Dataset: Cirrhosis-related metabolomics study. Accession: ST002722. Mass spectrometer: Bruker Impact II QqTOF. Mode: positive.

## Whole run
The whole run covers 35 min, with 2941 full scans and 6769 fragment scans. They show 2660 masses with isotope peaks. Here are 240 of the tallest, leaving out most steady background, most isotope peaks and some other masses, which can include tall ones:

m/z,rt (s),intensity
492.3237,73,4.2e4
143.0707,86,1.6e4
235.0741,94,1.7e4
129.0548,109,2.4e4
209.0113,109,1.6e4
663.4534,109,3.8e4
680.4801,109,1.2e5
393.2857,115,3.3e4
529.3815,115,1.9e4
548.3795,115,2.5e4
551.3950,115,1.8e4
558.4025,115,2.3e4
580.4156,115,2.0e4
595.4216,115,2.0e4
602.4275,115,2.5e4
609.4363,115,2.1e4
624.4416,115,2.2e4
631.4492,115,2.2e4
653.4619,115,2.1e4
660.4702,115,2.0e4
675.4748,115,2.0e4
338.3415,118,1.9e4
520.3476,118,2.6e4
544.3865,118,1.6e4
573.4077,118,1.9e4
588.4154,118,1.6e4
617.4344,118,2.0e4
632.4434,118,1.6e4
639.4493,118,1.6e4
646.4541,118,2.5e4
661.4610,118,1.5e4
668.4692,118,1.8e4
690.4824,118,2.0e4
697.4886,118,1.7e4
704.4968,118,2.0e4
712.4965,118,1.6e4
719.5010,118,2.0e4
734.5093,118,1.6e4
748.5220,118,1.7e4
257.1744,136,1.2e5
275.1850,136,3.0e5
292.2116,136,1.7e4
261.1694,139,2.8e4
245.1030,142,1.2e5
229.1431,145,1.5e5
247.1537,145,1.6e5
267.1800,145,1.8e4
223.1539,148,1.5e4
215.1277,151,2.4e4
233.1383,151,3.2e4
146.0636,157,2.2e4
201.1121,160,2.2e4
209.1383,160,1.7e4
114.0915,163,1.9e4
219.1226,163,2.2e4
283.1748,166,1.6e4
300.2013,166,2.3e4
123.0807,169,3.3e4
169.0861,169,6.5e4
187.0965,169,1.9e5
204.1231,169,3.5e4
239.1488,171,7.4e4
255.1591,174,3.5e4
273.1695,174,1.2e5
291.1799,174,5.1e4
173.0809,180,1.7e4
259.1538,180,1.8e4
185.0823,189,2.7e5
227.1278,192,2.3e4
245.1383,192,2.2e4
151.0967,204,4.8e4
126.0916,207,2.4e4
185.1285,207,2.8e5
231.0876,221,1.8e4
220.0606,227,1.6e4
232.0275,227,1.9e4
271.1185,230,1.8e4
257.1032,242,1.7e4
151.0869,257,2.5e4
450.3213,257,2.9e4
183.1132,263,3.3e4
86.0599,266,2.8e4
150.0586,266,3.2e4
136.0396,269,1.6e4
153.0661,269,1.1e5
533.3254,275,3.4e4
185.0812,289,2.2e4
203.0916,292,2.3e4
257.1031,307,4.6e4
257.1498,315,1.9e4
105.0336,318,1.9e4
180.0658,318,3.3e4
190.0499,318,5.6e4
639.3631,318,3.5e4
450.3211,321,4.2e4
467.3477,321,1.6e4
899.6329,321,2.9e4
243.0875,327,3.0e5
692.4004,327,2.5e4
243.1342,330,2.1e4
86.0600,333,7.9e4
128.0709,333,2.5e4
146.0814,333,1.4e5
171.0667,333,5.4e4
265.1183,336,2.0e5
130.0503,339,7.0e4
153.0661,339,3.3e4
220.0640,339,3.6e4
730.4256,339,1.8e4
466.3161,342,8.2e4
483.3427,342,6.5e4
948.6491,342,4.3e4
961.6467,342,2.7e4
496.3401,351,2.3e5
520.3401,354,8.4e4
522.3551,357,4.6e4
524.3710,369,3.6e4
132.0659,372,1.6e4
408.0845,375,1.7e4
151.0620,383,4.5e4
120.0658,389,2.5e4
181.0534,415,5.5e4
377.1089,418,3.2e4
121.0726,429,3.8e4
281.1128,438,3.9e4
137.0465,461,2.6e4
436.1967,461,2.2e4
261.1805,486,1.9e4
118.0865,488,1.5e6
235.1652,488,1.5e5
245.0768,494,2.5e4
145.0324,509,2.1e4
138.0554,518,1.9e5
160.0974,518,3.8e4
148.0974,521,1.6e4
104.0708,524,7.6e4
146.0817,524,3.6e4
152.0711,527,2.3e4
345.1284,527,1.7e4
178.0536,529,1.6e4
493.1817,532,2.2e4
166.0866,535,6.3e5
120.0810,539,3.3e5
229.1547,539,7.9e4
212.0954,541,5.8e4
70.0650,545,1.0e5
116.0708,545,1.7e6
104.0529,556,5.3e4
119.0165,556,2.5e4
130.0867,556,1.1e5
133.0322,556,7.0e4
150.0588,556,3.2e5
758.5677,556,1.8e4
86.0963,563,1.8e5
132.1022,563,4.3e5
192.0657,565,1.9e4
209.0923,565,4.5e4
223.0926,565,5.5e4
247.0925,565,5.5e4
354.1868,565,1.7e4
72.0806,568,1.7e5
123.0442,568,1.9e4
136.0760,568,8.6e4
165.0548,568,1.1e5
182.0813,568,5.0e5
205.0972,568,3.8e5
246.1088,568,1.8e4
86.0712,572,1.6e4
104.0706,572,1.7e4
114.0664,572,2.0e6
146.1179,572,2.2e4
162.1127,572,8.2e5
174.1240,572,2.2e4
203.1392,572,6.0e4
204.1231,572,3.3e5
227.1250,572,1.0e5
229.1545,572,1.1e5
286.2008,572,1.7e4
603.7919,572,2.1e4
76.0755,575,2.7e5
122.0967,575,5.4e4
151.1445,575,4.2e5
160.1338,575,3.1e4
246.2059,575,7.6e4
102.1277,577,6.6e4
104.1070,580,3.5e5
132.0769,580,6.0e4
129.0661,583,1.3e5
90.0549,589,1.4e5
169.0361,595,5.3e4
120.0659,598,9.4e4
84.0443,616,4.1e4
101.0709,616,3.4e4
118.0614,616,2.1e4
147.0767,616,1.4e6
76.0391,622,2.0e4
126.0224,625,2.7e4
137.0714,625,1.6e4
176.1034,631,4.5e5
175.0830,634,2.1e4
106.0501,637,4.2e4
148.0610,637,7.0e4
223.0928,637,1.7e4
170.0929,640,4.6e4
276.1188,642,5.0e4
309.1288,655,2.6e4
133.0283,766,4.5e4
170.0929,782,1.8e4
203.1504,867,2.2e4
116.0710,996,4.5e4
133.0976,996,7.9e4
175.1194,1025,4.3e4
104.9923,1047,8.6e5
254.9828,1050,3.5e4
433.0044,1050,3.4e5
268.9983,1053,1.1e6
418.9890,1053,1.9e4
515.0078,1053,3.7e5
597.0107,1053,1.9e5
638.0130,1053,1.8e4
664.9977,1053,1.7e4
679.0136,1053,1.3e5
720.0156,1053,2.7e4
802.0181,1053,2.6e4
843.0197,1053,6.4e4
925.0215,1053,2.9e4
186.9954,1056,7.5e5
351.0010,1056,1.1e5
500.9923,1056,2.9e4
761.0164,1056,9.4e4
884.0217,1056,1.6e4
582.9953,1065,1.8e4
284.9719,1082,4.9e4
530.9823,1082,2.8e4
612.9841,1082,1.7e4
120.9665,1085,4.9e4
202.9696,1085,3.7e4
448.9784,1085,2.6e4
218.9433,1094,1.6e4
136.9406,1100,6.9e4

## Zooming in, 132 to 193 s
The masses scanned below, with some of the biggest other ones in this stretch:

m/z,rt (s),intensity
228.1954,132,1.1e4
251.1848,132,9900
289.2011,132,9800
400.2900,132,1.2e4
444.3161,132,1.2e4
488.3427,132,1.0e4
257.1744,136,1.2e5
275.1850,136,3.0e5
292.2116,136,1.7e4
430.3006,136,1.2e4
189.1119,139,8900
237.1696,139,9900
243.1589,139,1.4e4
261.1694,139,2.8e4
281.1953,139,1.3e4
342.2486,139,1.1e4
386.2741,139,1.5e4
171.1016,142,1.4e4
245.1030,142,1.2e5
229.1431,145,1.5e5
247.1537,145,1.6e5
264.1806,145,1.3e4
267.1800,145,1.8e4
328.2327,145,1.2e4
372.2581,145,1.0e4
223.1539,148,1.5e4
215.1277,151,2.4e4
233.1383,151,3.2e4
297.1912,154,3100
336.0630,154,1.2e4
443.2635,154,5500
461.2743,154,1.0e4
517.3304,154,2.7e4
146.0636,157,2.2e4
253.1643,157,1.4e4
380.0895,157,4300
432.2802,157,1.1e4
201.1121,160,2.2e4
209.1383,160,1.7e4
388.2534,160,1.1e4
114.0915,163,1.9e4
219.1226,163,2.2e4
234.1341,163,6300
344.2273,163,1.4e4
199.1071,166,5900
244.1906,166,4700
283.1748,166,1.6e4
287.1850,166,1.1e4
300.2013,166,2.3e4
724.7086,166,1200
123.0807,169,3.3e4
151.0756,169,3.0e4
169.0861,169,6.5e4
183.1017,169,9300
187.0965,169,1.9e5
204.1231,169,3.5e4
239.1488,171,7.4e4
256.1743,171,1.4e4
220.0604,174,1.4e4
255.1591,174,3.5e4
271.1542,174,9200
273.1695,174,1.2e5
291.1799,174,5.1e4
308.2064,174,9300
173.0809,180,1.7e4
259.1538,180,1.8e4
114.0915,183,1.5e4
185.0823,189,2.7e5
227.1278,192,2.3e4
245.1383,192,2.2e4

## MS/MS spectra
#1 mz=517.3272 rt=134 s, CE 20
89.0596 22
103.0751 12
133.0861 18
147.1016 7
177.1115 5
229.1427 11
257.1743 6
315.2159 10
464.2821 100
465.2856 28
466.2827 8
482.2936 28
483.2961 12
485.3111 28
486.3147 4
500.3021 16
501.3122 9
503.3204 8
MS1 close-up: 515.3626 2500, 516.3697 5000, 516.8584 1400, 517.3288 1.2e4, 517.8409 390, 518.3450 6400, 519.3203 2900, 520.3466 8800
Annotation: Tentative composition C26H49N2O6S+. (p = 0.66). Class: Steroids and steroid derivatives.
Possible structures for C26H45NO6S [M+NH4]+ (probability):
- Taurodeoxycholic acid, CC(CCC(=O)NCCS(=O)(=O)O)C1CCC2C3CCC4CC(O)CCC4(C)C3CC(O)C12C: 0.28
- CC(CCC(=O)NC(C)S(=O)(=O)O)C1CCC2C3C(O)CC4CC(O)CCC4(C)C3CCC12C: 0.08
- CC(CCC(=O)NCCS(=O)(=O)O)C1CCC2C1C(C)CC1C2C(O)CC2CC(O)CCC21C: 0.04
- something else: 0.60
Peak assignments:
- m/z 503.3204 C25H47N2O6S+ (loss of CH2)
- m/z 500.3021 C26H46NO6S+ (loss of NH3)
- m/z 485.3111 C25H45N2O5S+ (loss of CH4O)
- m/z 482.2936 C26H44NO5S+ (loss of H2O + NH3)
- m/z 464.2821 C26H42NO4S+ (loss of 2 H2O + NH3)
- m/z 315.2159 C17H31O5+
- m/z 257.1743 C14H25O4+
- m/z 229.1427 C12H21O4+
- m/z 147.1016 C7H15O3+
- m/z 103.0751 C5H11O2+

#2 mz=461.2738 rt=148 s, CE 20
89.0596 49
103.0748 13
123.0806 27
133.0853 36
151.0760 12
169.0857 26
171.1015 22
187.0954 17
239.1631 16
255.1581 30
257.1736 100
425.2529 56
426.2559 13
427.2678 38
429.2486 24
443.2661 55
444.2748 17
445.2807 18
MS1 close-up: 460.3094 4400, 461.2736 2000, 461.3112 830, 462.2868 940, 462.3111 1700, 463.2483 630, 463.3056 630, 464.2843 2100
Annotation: Tentative composition C23H41O9+. (p = 0.69).
Peak assignments:
- m/z 443.2661 C23H39O8+ (loss of H2O)
- m/z 429.2486 C22H37O8+ (loss of CH4O)
- m/z 425.2529 C23H37O7+ (loss of 2 H2O)
- m/z 257.1736 C14H25O4+
- m/z 255.1581 C14H23O4+
- m/z 239.1631 C14H23O3+
- m/z 187.0954 C9H15O4+
- m/z 171.1015 C9H15O3+
- m/z 169.0857 C9H13O3+
- m/z 151.0760 C9H11O2+
- m/z 133.0853 C6H13O3+
- m/z 123.0806 C8H11O+
- m/z 103.0748 C5H11O2+
- m/z 89.0596 C4H9O2+

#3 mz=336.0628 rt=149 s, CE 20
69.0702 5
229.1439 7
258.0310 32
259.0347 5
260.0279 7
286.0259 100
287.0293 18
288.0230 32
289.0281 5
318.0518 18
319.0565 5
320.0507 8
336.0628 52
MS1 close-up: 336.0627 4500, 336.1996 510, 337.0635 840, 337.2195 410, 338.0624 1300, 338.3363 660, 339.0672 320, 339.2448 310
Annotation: The ion is C16H15ClNO5+. (p = 0.90).
Peak assignments:
- m/z 336.0628 C16H15ClNO5+ (precursor)
- m/z 318.0518 C16H13ClNO4+ (loss of H2O)
- m/z 286.0259 C15H9ClNO3+
- m/z 258.0310 C14H9ClNO2+ (loss of C2H6O3)
- m/z 69.0702 C5H9+

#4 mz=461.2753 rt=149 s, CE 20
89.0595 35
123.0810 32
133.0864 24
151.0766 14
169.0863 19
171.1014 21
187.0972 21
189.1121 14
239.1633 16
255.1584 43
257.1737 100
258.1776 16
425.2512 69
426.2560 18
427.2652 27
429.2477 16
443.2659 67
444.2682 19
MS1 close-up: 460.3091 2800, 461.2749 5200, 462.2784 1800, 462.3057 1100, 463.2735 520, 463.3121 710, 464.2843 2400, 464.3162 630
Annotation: Tentative composition C23H41O9+. (p = 0.69).
Peak assignments:
- m/z 443.2659 C23H39O8+ (loss of H2O)
- m/z 429.2477 C22H37O8+ (loss of CH4O)
- m/z 425.2512 C23H37O7+ (loss of 2 H2O)
- m/z 257.1737 C14H25O4+
- m/z 255.1584 C14H23O4+
- m/z 239.1633 C14H23O3+
- m/z 189.1121 C9H17O4+
- m/z 187.0972 C9H15O4+
- m/z 171.1014 C9H15O3+
- m/z 169.0863 C9H13O3+
- m/z 151.0766 C9H11O2+
- m/z 133.0864 C6H13O3+
- m/z 123.0810 C8H11O+
- m/z 89.0595 C4H9O2+

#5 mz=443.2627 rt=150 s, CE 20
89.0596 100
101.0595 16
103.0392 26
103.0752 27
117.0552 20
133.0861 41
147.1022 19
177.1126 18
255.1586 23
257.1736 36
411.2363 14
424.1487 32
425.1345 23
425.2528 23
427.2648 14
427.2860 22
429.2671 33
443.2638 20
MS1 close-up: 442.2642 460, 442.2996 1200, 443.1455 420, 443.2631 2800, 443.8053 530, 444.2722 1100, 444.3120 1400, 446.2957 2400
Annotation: Elutes with scan 2, whose fragments include this mass, so it may be a piece broken off in the ion source. Without that clue: Tentative composition C23H39O8+. This spectrum alone may not be enough to confirm it. (p = 0.65).
Peak assignments:
- m/z 443.2638 C23H39O8+ (precursor)
- m/z 425.2528 C23H37O7+ (loss of H2O)
- m/z 411.2363 C22H35O7+ (loss of CH4O)
- m/z 257.1736 C14H25O4+
- m/z 255.1586 C14H23O4+
- m/z 177.1126 C8H17O4+
- m/z 147.1022 C7H15O3+
- m/z 133.0861 C6H13O3+
- m/z 117.0552 C5H9O3+
- m/z 103.0752 C5H11O2+
- m/z 103.0392 C4H7O3+
- m/z 101.0595 C5H9O2+
- m/z 89.0596 C4H9O2+

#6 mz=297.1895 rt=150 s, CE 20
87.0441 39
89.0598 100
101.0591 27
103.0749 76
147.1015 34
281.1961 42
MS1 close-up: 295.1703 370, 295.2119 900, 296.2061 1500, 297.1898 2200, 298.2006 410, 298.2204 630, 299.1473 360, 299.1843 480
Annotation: [M+H]+ of C13H28O7; best candidate, uncertain: hexaethylene glycol monomethyl ether, COCCOCCOCCOCCOCCOCCO. (p = 0.65).
Possible structures for C13H28O7 [M+H]+ (probability):
- hexaethylene glycol monomethyl ether, COCCOCCOCCOCCOCCOCCO: 0.65
- something else: 0.35
Peak assignments:
- m/z 147.1015 C7H15O3+
- m/z 103.0749 C5H11O2+
- m/z 101.0591 C5H9O2+
- m/z 89.0598 C4H9O2+
- m/z 87.0441 C4H7O2+

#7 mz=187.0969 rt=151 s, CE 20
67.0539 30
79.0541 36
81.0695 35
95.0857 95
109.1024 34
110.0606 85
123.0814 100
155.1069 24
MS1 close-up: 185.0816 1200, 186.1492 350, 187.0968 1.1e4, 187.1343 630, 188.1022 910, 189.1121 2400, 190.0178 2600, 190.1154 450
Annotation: C9H15O4+; most likely C9H14O4 as [M+H]+. No structure assigned. (p = 0.95).
Peak assignments:
- m/z 123.0814 C8H11O+ (loss of CH2O2 + H2O)
- m/z 109.1024 C8H13+ (loss of CH2O4)
- m/z 95.0857 C7H11+ (loss of C2H4O4)
- m/z 81.0695 C6H9+
- m/z 79.0541 C6H7+
- m/z 67.0539 C5H7+

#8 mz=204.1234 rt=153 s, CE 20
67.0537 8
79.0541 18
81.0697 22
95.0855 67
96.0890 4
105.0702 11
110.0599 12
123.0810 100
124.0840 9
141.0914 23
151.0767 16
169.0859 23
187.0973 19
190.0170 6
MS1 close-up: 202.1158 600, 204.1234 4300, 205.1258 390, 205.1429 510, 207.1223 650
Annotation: Appears at about the same time as scan 7, and the two masses fit one molecule, C9H14O4, as [M+H]+ there and [M+NH4]+ here. The ion is then C9H18NO4+.
Peak assignments:
- m/z 187.0973 C9H15O4+ (loss of NH3)
- m/z 169.0859 C9H13O3+ (loss of H2O + NH3)
- m/z 151.0767 C9H11O2+ (loss of 2 H2O + NH3)
- m/z 141.0914 C8H13O2+ (loss of CH5NO2)
- m/z 123.0810 C8H11O+
- m/z 105.0702 C8H9+
- m/z 95.0855 C7H11+
- m/z 81.0697 C6H9+
- m/z 79.0541 C6H7+
- m/z 67.0537 C5H7+

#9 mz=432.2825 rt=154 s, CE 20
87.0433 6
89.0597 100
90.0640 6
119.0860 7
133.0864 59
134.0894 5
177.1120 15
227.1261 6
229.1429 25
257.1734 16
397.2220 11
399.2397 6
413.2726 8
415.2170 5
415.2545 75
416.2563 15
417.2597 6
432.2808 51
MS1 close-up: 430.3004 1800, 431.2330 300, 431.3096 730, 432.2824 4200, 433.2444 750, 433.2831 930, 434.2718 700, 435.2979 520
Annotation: [M+NH4]+ of C18H38O10, probably Nonaethylene glycol, OCCOCCOCCOCCOCCOCCOCCOCCOCCO. (p = 0.83).
Possible structures for C18H38O10 [M+NH4]+ (probability):
- Nonaethylene glycol, OCCOCCOCCOCCOCCOCCOCCOCCOCCO: 0.83
- something else: 0.17
Peak assignments:
- m/z 432.2808 C18H42NO10+ (precursor)
- m/z 415.2545 C18H39O10+ (loss of NH3)
- m/z 229.1429 C12H21O4+
- m/z 227.1261 C12H19O4+
- m/z 177.1120 C8H17O4+
- m/z 133.0864 C6H13O3+
- m/z 119.0860 C9H11+
- m/z 89.0597 C4H9O2+
- m/z 87.0433 C4H7O2+

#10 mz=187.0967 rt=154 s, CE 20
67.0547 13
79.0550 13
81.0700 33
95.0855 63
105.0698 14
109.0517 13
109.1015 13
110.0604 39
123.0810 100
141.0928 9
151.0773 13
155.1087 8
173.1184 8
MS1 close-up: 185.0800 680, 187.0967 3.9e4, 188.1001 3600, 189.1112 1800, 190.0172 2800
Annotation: C9H15O4+; most likely C9H14O4 as [M+H]+. No structure assigned. (p = 0.93).
Peak assignments:
- m/z 151.0773 C9H11O2+ (loss of 2 H2O)
- m/z 141.0928 C8H13O2+ (loss of CH2O2)
- m/z 123.0810 C8H11O+ (loss of CH2O2 + H2O)
- m/z 109.1015 C8H13+ (loss of CH2O4)
- m/z 109.0517 C3H9O4+ (loss of C6H6)
- m/z 105.0698 C8H9+
- m/z 95.0855 C7H11+ (loss of C2H4O4)
- m/z 81.0700 C6H9+
- m/z 79.0550 C6H7+
- m/z 67.0547 C5H7+

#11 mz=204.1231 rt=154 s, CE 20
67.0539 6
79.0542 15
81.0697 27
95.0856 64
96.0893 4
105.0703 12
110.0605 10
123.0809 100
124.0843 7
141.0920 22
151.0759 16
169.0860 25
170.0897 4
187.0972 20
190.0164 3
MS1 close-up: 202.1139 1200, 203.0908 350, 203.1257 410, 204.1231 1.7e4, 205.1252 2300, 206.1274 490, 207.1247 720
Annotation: Elutes with scan 7, and the two masses fit one molecule, C9H14O4, as [M+H]+ there and [M+NH4]+ here. So this ion is probably C9H18NO4+.
Peak assignments:
- m/z 187.0972 C9H15O4+ (loss of NH3)
- m/z 169.0860 C9H13O3+ (loss of H2O + NH3)
- m/z 151.0759 C9H11O2+ (loss of 2 H2O + NH3)
- m/z 141.0920 C8H13O2+ (loss of CH5NO2)
- m/z 123.0809 C8H11O+
- m/z 105.0703 C8H9+
- m/z 95.0856 C7H11+
- m/z 81.0697 C6H9+
- m/z 79.0542 C6H7+
- m/z 67.0539 C5H7+

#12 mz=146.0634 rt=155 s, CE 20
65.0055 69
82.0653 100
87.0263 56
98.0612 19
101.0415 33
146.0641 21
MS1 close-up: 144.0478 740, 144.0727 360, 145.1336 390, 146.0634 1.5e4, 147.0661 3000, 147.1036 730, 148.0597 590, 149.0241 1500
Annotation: Losses from the precursor: CH3NO to 101.0415, CH4S to 98.0612. No formula scored well. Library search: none.

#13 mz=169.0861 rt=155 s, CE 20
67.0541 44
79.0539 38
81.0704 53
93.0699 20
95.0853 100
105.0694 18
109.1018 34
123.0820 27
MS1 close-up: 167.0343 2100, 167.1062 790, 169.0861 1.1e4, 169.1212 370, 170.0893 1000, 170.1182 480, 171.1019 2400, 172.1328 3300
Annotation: Elutes with scan 7, and together they fit one molecule, C9H14O4, as [M+H]+ there and [M+H-H2O]+ here. The ion is then C9H13O3+.
Peak assignments:
- m/z 123.0820 C8H11O+ (loss of CH2O2)
- m/z 105.0694 C8H9+ (loss of CH2O2 + H2O)
- m/z 95.0853 C7H11+ (loss of C2H2O3)
- m/z 93.0699 C7H9+ (loss of C2H4O3)
- m/z 81.0704 C6H9+ (loss of C3H4O3)
- m/z 79.0539 C6H7+ (loss of C3H6O3)
- m/z 67.0541 C5H7+

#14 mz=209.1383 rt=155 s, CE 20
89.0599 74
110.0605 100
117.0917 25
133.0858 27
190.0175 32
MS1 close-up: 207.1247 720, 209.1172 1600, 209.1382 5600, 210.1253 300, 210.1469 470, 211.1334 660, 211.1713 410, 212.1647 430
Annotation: Tentative composition C9H21O5+. Much of the strong signal is not assigned to this ion.

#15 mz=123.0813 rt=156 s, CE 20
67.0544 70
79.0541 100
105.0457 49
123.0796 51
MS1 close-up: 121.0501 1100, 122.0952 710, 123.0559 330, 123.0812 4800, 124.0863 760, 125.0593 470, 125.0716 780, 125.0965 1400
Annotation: Comes out with scan 7, whose fragments include this mass, so it may be a piece formed before the scan. From this scan alone: C8H11O+; most likely C8H10O as [M+H]+. No structure assigned. (p = 0.81).
Possible structures for C8H10O [M+H]+ (probability):
- 1-Phenylethanol, CC(O)c1ccccc1: 0.05
- 2-Phenylethanol, OCCc1ccccc1: 0.04
- 2-Ethylphenol, CCc1ccccc1O: 0.03
- something else: 0.88
Peak assignments:
- m/z 123.0796 C8H11O+ (precursor)
- m/z 79.0541 C6H7+ (loss of C2H4O)
- m/z 67.0544 C5H7+ (loss of C3H4O)

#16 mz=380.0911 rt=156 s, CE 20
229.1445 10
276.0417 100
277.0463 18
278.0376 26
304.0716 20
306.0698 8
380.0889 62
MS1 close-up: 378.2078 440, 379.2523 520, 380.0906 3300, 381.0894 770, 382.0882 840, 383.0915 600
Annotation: Tentative composition C18H19ClNO6+. (p = 0.51).
Possible structures for C18H18ClNO6 [M+H]+ (probability):
- CC1CC2OC2C=CC=CC(=NO)Cc2c(Cl)c(O)cc(O)c2C(=O)O1: 0.04
- CCOC(=O)c1c(-c2cc(O)ccc2Cl)cc(C)nc1COCC(=O)O (in silico): 0.03
- CCOC(=O)c1c(-c2cccc(O)c2Cl)cc(C)nc1COCC(=O)O (in silico): 0.03
- something else: 0.90
Peak assignments:
- m/z 380.0889 C18H19ClNO6+ (precursor)
- m/z 278.0376 C17H9ClNO+
- m/z 276.0417 C14H11ClNO3+

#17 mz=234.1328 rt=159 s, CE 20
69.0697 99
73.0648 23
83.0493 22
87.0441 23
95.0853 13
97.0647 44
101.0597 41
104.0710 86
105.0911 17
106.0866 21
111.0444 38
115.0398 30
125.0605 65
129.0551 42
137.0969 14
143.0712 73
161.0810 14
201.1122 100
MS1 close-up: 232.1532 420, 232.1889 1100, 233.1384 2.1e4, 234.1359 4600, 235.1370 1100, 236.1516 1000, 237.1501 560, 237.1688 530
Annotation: Losses from the precursor: C3H9NO2 to 143.0712, C5H7NO3 to 105.0911. Tentative formulas, best first: C10H20NO5+ 0.64. If C10H20NO5+: peaks explained: 161.0810 C7H13O4+, 143.0712 C7H11O3+, 137.0969 C9H13O+, 129.0551 C6H9O3+, 125.0605 C7H9O2+, 115.0398 C5H7O3+, 111.0444 C6H7O2+, 106.0866 C4H12NO2+, 105.0911 C5H13O2+, 104.0710 C4H10NO2+, 101.0597 C5H9O2+, 97.0647 C6H9O+, 95.0853 C7H11+, 87.0441 C4H7O2+, 83.0493 C5H7O+, 73.0648 C4H9O+, 69.0697 C5H9+. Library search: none.

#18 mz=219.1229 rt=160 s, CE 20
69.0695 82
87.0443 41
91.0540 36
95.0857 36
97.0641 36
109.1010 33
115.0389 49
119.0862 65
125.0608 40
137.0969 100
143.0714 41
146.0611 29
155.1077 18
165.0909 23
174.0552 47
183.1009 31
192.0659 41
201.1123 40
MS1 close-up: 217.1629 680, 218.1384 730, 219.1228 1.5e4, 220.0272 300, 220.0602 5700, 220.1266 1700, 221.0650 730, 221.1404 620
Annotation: C10H19O5+; most likely C10H18O5 as [M+H]+. No structure assigned. (p = 0.96). Class: Hydroxy acids and derivatives.
Peak assignments:
- m/z 201.1123 C10H17O4+ (loss of H2O)
- m/z 183.1009 C10H15O3+ (loss of 2 H2O)
- m/z 165.0909 C10H13O2+ (loss of 3 H2O)
- m/z 155.1077 C9H15O2+ (loss of CH2O2 + H2O)
- m/z 143.0714 C7H11O3+ (loss of C3H8O2)
- m/z 137.0969 C9H13O+
- m/z 125.0608 C7H9O2+
- m/z 119.0862 C9H11+
- m/z 115.0389 C5H7O3+
- m/z 109.1010 C8H13+
- m/z 97.0641 C6H9O+
- m/z 95.0857 C7H11+
- m/z 91.0540 C7H7+
- m/z 87.0443 C4H7O2+
- m/z 69.0695 C5H9+

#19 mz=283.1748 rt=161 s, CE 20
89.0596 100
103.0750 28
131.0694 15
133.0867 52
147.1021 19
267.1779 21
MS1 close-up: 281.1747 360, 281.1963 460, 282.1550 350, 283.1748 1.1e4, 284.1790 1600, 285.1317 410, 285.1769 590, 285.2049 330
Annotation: [M+H]+ of C12H26O7, probably Hexaethylene glycol, OCCOCCOCCOCCOCCOCCO. (p = 0.74).
Possible structures for C12H26O7 [M+H]+ (probability):
- Hexaethylene glycol, OCCOCCOCCOCCOCCOCCO: 0.74
- COCCOCCOCCOCCOCCOCO: 0.12
- something else: 0.14
Peak assignments:
- m/z 147.1021 C7H15O3+
- m/z 133.0867 C6H13O3+
- m/z 131.0694 C6H11O3+
- m/z 103.0750 C5H11O2+
- m/z 89.0596 C4H9O2+

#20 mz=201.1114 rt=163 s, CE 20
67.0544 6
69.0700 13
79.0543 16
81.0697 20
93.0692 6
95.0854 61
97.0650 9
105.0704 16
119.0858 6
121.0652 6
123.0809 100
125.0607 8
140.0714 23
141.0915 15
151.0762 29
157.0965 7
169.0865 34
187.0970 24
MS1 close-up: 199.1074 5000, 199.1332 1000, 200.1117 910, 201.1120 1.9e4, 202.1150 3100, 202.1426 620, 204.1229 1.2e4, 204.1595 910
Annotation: Appears at about the same time as scan 18, which has this ion among its fragments, so it may be a piece broken off in the ion source. From this scan alone: The ion is C10H17O4+. (p = 0.92).
Peak assignments:
- m/z 187.0970 C9H15O4+ (loss of CH2)
- m/z 169.0865 C9H13O3+ (loss of CH4O)
- m/z 151.0762 C9H11O2+
- m/z 141.0915 C8H13O2+ (loss of C2H4O2)
- m/z 125.0607 C7H9O2+ (loss of C3H8O2)
- m/z 123.0809 C8H11O+ (loss of C2H6O3)
- m/z 121.0652 C8H9O+
- m/z 119.0858 C9H11+
- m/z 105.0704 C8H9+
- m/z 97.0650 C6H9O+
- m/z 95.0854 C7H11+
- m/z 93.0692 C7H9+
- m/z 81.0697 C6H9+
- m/z 79.0543 C6H7+
- m/z 69.0700 C5H9+
- m/z 67.0544 C5H7+

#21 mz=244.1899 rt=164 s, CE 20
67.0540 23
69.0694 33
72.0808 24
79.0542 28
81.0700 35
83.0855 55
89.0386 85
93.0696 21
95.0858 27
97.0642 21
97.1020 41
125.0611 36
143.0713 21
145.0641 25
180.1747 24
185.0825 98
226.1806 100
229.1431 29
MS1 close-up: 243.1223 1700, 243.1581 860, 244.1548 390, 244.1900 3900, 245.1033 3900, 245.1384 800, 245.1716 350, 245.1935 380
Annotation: C13H26NO3+; most likely C13H25NO3 as [M+H]+. No structure assigned. (p = 0.86).
Peak assignments:
- m/z 226.1806 C13H24NO2+ (loss of H2O)
- m/z 180.1747 C12H22N+ (loss of CH2O2 + H2O)
- m/z 143.0713 C7H11O3+
- m/z 125.0611 C7H9O2+
- m/z 97.1020 C7H13+
- m/z 97.0642 C6H9O+
- m/z 95.0858 C7H11+
- m/z 93.0696 C7H9+
- m/z 89.0386 C7H5+
- m/z 83.0855 C6H11+
- m/z 81.0700 C6H9+
- m/z 79.0542 C6H7+
- m/z 72.0808 C4H10N+
- m/z 69.0694 C5H9+
- m/z 67.0540 C5H7+

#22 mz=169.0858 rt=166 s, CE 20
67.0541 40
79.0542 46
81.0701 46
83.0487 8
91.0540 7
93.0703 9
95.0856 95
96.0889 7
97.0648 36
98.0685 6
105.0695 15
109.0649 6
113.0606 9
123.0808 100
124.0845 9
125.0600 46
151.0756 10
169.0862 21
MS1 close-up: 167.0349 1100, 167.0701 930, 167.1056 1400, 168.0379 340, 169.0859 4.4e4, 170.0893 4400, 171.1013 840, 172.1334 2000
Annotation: This mass peaks at the same time as that of scan 7, and the two masses fit one molecule, C9H14O4, as [M+H]+ there and [M+H-H2O]+ here. That would make the ion C9H13O3+.
Peak assignments:
- m/z 169.0862 C9H13O3+ (precursor)
- m/z 151.0756 C9H11O2+ (loss of H2O)
- m/z 125.0600 C7H9O2+ (loss of C2H4O)
- m/z 123.0808 C8H11O+ (loss of CH2O2)
- m/z 113.0606 C6H9O2+ (loss of C3H4O)
- m/z 109.0649 C7H9O+ (loss of C2H4O2)
- m/z 105.0695 C8H9+ (loss of CH2O2 + H2O)
- m/z 97.0648 C6H9O+ (loss of C3H4O2)
- m/z 95.0856 C7H11+ (loss of C2H2O3)
- m/z 93.0703 C7H9+ (loss of C2H4O3)
- m/z 91.0540 C7H7+ (loss of C2H6O3)
- m/z 83.0487 C5H7O+ (loss of C4H6O2)
- m/z 81.0701 C6H9+ (loss of C3H4O3)
- m/z 79.0542 C6H7+ (loss of C3H6O3)
- m/z 67.0541 C5H7+

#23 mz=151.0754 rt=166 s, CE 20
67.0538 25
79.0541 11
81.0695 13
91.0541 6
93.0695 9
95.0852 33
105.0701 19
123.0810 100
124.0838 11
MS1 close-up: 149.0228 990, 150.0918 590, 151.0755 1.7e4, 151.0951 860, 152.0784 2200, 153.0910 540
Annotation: This mass peaks at the same time as that of scan 7, and together they fit one molecule, C9H14O4, as [M+H]+ there and [M+H-2H2O]+ here. That would make the ion C9H11O2+.
Peak assignments:
- m/z 123.0810 C8H11O+ (loss of CO)
- m/z 105.0701 C8H9+ (loss of CH2O2)
- m/z 95.0852 C7H11+ (loss of C2O2)
- m/z 93.0695 C7H9+ (loss of C2H2O2)
- m/z 91.0541 C7H7+ (loss of C2H4O2)
- m/z 81.0695 C6H9+ (loss of C3H2O2)
- m/z 79.0541 C6H7+ (loss of C3H4O2)
- m/z 67.0538 C5H7+ (loss of C4H4O2)

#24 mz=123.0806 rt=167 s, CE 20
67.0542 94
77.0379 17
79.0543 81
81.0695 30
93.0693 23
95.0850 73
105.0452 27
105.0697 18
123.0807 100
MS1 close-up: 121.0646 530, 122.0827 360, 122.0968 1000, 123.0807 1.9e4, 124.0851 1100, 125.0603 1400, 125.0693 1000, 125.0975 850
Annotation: This mass peaks at the same time as that of scan 7, which has this ion among its fragments, so it may be a piece broken off in the ion source. Going by this scan only: The ion is C8H11O+. (p = 1.00).
Peak assignments:
- m/z 123.0807 C8H11O+ (precursor)
- m/z 105.0697 C8H9+ (loss of H2O)
- m/z 95.0850 C7H11+ (loss of CO)
- m/z 93.0693 C7H9+ (loss of CH2O)
- m/z 81.0695 C6H9+ (loss of C2H2O)
- m/z 79.0543 C6H7+ (loss of C2H4O)
- m/z 77.0379 C6H5+ (loss of C2H6O)
- m/z 67.0542 C5H7+ (loss of C3H4O)

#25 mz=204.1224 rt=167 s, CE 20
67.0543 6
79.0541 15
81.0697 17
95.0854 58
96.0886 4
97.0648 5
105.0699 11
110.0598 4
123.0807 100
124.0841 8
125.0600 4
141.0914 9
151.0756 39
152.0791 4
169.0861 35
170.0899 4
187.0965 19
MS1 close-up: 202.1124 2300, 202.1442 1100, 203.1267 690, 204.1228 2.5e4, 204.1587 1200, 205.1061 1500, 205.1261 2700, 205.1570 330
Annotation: This mass peaks at the same time as that of scan 7, and together they fit one molecule, C9H14O4, as [M+H]+ there and [M+NH4]+ here. That would make the ion C9H18NO4+.
Peak assignments:
- m/z 187.0965 C9H15O4+ (loss of NH3)
- m/z 169.0861 C9H13O3+ (loss of H2O + NH3)
- m/z 151.0756 C9H11O2+ (loss of 2 H2O + NH3)
- m/z 141.0914 C8H13O2+ (loss of CH5NO2)
- m/z 125.0600 C7H9O2+
- m/z 123.0807 C8H11O+
- m/z 105.0699 C8H9+
- m/z 97.0648 C6H9O+
- m/z 95.0854 C7H11+
- m/z 81.0697 C6H9+
- m/z 79.0541 C6H7+
- m/z 67.0543 C5H7+

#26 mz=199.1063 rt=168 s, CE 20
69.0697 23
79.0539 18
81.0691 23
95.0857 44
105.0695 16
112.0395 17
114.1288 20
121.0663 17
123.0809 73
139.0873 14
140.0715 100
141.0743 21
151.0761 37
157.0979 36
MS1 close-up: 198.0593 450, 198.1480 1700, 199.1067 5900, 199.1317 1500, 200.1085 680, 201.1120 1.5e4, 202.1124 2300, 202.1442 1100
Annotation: Small ions: 69.0697 C5H9+. Tentative formulas, best first: C9H15N2O3+ 0.36. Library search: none.

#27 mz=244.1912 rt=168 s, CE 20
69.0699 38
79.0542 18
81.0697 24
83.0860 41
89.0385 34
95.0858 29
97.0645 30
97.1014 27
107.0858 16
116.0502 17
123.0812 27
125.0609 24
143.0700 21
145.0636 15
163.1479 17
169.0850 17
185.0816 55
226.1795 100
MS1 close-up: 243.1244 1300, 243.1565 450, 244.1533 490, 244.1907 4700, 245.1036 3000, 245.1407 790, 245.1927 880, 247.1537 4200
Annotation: Tentative composition C13H26NO3+. (p = 0.82).
Peak assignments:
- m/z 226.1795 C13H24NO2+ (loss of H2O)
- m/z 163.1479 C12H19+
- m/z 143.0700 C7H11O3+
- m/z 125.0609 C7H9O2+
- m/z 123.0812 C8H11O+
- m/z 107.0858 C8H11+
- m/z 97.1014 C7H13+
- m/z 97.0645 C6H9O+
- m/z 95.0858 C7H11+
- m/z 89.0385 C7H5+
- m/z 83.0860 C6H11+
- m/z 81.0697 C6H9+
- m/z 79.0542 C6H7+
- m/z 69.0699 C5H9+

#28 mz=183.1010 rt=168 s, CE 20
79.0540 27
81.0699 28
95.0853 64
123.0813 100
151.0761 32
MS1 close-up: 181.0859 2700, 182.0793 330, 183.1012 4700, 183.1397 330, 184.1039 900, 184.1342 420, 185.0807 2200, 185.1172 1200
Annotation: C10H15O3+; most likely C10H14O3 as [M+H]+. No structure assigned. (p = 0.79).
Possible structures for C10H14O3 [M+H]+ (probability):
- methyl 2,6-dimethyl-4-oxocyclohex-2-ene-1-carboxylate, COC(=O)C1C(C)=CC(=O)CC1C: 0.33
- methyl 5,5-dimethyl-2-oxocyclohex-3-ene-1-carboxylate, COC(=O)C1CC(C)(C)C=CC1=O: 0.13
- 5-methoxy-4,6,6-trimethylcyclohex-4-ene-1,3-dione, COC1=C(C)C(=O)CC(=O)C1(C)C: 0.09
- something else: 0.45
Peak assignments:
- m/z 151.0761 C9H11O2+ (loss of CH4O)
- m/z 123.0813 C8H11O+ (loss of C2H4O2)
- m/z 95.0853 C7H11+ (loss of C3H4O3)
- m/z 81.0699 C6H9+
- m/z 79.0540 C6H7+

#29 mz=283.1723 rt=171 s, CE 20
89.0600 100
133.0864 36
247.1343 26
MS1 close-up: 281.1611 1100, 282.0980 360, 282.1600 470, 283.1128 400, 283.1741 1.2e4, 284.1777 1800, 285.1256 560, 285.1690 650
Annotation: Likely Hexaethylene glycol, OCCOCCOCCOCCOCCOCCO or a close isomer (C12H26O7, [M+H]+). A better scan would help confirm this. (p = 0.73).
Possible structures for C12H26O7 [M+H]+ (probability):
- Hexaethylene glycol, OCCOCCOCCOCCOCCOCCO: 0.27
- something else: 0.73
Peak assignments:
- m/z 133.0864 C6H13O3+
- m/z 89.0600 C4H9O2+

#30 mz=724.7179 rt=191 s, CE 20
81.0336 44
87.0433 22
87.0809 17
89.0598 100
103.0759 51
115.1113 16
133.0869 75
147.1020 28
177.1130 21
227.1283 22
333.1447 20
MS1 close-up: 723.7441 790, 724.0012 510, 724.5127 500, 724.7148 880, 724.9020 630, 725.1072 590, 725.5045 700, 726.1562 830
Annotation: Small ions: 89.0598 C4H9O2+, 87.0433 C4H7O2+. No formula scored well. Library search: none. The spectrum may be mixed.

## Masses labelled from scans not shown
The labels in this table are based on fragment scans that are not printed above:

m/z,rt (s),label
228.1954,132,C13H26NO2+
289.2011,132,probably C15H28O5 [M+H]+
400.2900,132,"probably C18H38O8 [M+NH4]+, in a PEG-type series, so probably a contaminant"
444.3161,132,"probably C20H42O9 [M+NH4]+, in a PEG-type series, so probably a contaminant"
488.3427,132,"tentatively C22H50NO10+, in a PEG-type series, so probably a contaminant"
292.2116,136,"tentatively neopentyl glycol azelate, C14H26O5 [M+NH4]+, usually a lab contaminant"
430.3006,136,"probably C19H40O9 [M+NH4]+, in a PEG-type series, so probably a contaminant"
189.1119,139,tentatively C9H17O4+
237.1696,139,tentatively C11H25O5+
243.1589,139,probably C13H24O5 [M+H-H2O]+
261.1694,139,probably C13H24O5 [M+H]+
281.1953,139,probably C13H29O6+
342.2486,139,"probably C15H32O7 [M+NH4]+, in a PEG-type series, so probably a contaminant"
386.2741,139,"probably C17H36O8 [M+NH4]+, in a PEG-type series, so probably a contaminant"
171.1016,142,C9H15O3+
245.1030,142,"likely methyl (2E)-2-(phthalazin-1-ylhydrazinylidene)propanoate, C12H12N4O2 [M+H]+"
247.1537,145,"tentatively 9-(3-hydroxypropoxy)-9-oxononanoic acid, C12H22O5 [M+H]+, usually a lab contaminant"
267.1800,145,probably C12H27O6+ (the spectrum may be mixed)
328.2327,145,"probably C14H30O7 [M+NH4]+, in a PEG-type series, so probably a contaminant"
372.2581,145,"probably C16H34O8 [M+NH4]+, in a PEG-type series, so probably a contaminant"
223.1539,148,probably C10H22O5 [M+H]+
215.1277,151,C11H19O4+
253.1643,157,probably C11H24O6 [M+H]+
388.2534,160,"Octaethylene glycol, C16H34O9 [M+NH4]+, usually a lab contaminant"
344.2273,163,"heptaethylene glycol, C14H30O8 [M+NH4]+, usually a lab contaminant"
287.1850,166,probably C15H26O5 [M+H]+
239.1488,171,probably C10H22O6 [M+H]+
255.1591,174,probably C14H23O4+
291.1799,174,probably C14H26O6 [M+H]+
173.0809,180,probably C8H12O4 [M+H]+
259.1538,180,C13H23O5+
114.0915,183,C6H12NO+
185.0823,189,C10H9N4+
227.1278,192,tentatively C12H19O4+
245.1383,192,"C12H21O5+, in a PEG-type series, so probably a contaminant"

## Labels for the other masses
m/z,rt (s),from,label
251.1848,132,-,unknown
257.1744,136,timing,"probably [M+H-H2O]+ of the molecule that gives 292.2116 (tentatively neopentyl glycol azelate), usually a lab contaminant"
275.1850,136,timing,"probably [M+H]+ of the molecule that gives 292.2116 (tentatively neopentyl glycol azelate), usually a lab contaminant"
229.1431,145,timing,"probably [M+H-H2O]+ of the molecule that gives 247.1537 (tentatively 9-(3-hydroxypropoxy)-9-oxononanoic acid), usually a lab contaminant"
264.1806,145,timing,"probably [M+NH4]+ of the molecule that gives 247.1537 (tentatively 9-(3-hydroxypropoxy)-9-oxononanoic acid), usually a lab contaminant"
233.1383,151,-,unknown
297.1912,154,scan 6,"tentatively hexaethylene glycol monomethyl ether, C13H28O7 [M+H]+, usually a lab contaminant"
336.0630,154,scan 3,C16H15ClNO5+
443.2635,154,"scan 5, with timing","C23H39O8+, probably an in-source fragment of the molecule that gives 461.2743 (tentatively C23H41O9+)"
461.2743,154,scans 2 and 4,tentatively C23H41O9+
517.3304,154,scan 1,tentatively C26H49N2O6S+
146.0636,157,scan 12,unknown
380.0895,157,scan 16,tentatively C18H19ClNO6+
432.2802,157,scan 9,"likely Nonaethylene glycol, C18H38O10 [M+NH4]+, usually a lab contaminant"
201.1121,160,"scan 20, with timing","C10H17O4+, probably an in-source fragment of the molecule that gives 219.1226 (C10H18O5)"
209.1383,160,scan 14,tentatively C9H21O5+ (the spectrum may be mixed)
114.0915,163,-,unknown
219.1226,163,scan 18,probably C10H18O5 [M+H]+
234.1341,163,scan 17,unknown
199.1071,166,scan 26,unknown
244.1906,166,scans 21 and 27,probably C13H25NO3 [M+H]+
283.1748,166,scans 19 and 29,"likely Hexaethylene glycol, C12H26O7 [M+H]+, usually a lab contaminant"
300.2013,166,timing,"probably [M+NH4]+ of the molecule that gives 283.1748 (likely Hexaethylene glycol), usually a lab contaminant"
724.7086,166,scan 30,unknown
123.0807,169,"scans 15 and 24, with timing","C8H11O+, probably an in-source fragment of the molecule that gives 204.1231 (C9H14O4)"
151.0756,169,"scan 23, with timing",probably [M+H-2H2O]+ of the molecule that gives 204.1231 (C9H14O4)
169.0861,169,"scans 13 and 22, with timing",probably [M+H-H2O]+ of the molecule that gives 204.1231 (C9H14O4)
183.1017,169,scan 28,probably C10H14O3 [M+H]+
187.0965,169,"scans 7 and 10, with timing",probably [M+H]+ of the molecule that gives 204.1231 (C9H14O4)
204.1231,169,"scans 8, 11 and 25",probably C9H14O4 [M+NH4]+
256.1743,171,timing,probably [M+NH4]+ of the molecule that gives 239.1488 (C10H22O6)
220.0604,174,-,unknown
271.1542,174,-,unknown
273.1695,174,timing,probably [M+H-H2O]+ of the molecule that gives 291.1799 (C14H26O6)
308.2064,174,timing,probably [M+NH4]+ of the molecule that gives 291.1799 (C14H26O6)

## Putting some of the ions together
- At 136 s, 3 masses probably come from one molecule, tentatively neopentyl glycol azelate (C14H26O5), usually a lab contaminant: 292.2116 [M+NH4]+, 275.1850 [M+H]+ and 257.1744 [M+H-H2O]+.
- At 145 s, 3 masses probably come from one molecule, tentatively 9-(3-hydroxypropoxy)-9-oxononanoic acid (C12H22O5), usually a lab contaminant: 247.1537 [M+H]+, 264.1806 [M+NH4]+ and 229.1431 [M+H-H2O]+.
- At 163 s, 2 masses probably come from one molecule, C10H18O5: 219.1226 [M+H]+ and 201.1121 fragment.
- At 166 s, 2 masses probably come from one molecule, likely Hexaethylene glycol (C12H26O7), usually a lab contaminant: 283.1748 [M+H]+ and 300.2013 [M+NH4]+.
- At 169 s, 5 masses probably come from one molecule, C9H14O4: 204.1231 [M+NH4]+, 187.0965 [M+H]+, 169.0861 [M+H-H2O]+, 151.0756 [M+H-2H2O]+ and 123.0807 fragment.
- At 171 s, 2 masses probably come from one molecule, C10H22O6: 239.1488 [M+H]+ and 256.1743 [M+NH4]+.
- At 174 s, 3 masses probably come from one molecule, C14H26O6: 291.1799 [M+H]+, 308.2064 [M+NH4]+ and 273.1695 [M+H-H2O]+.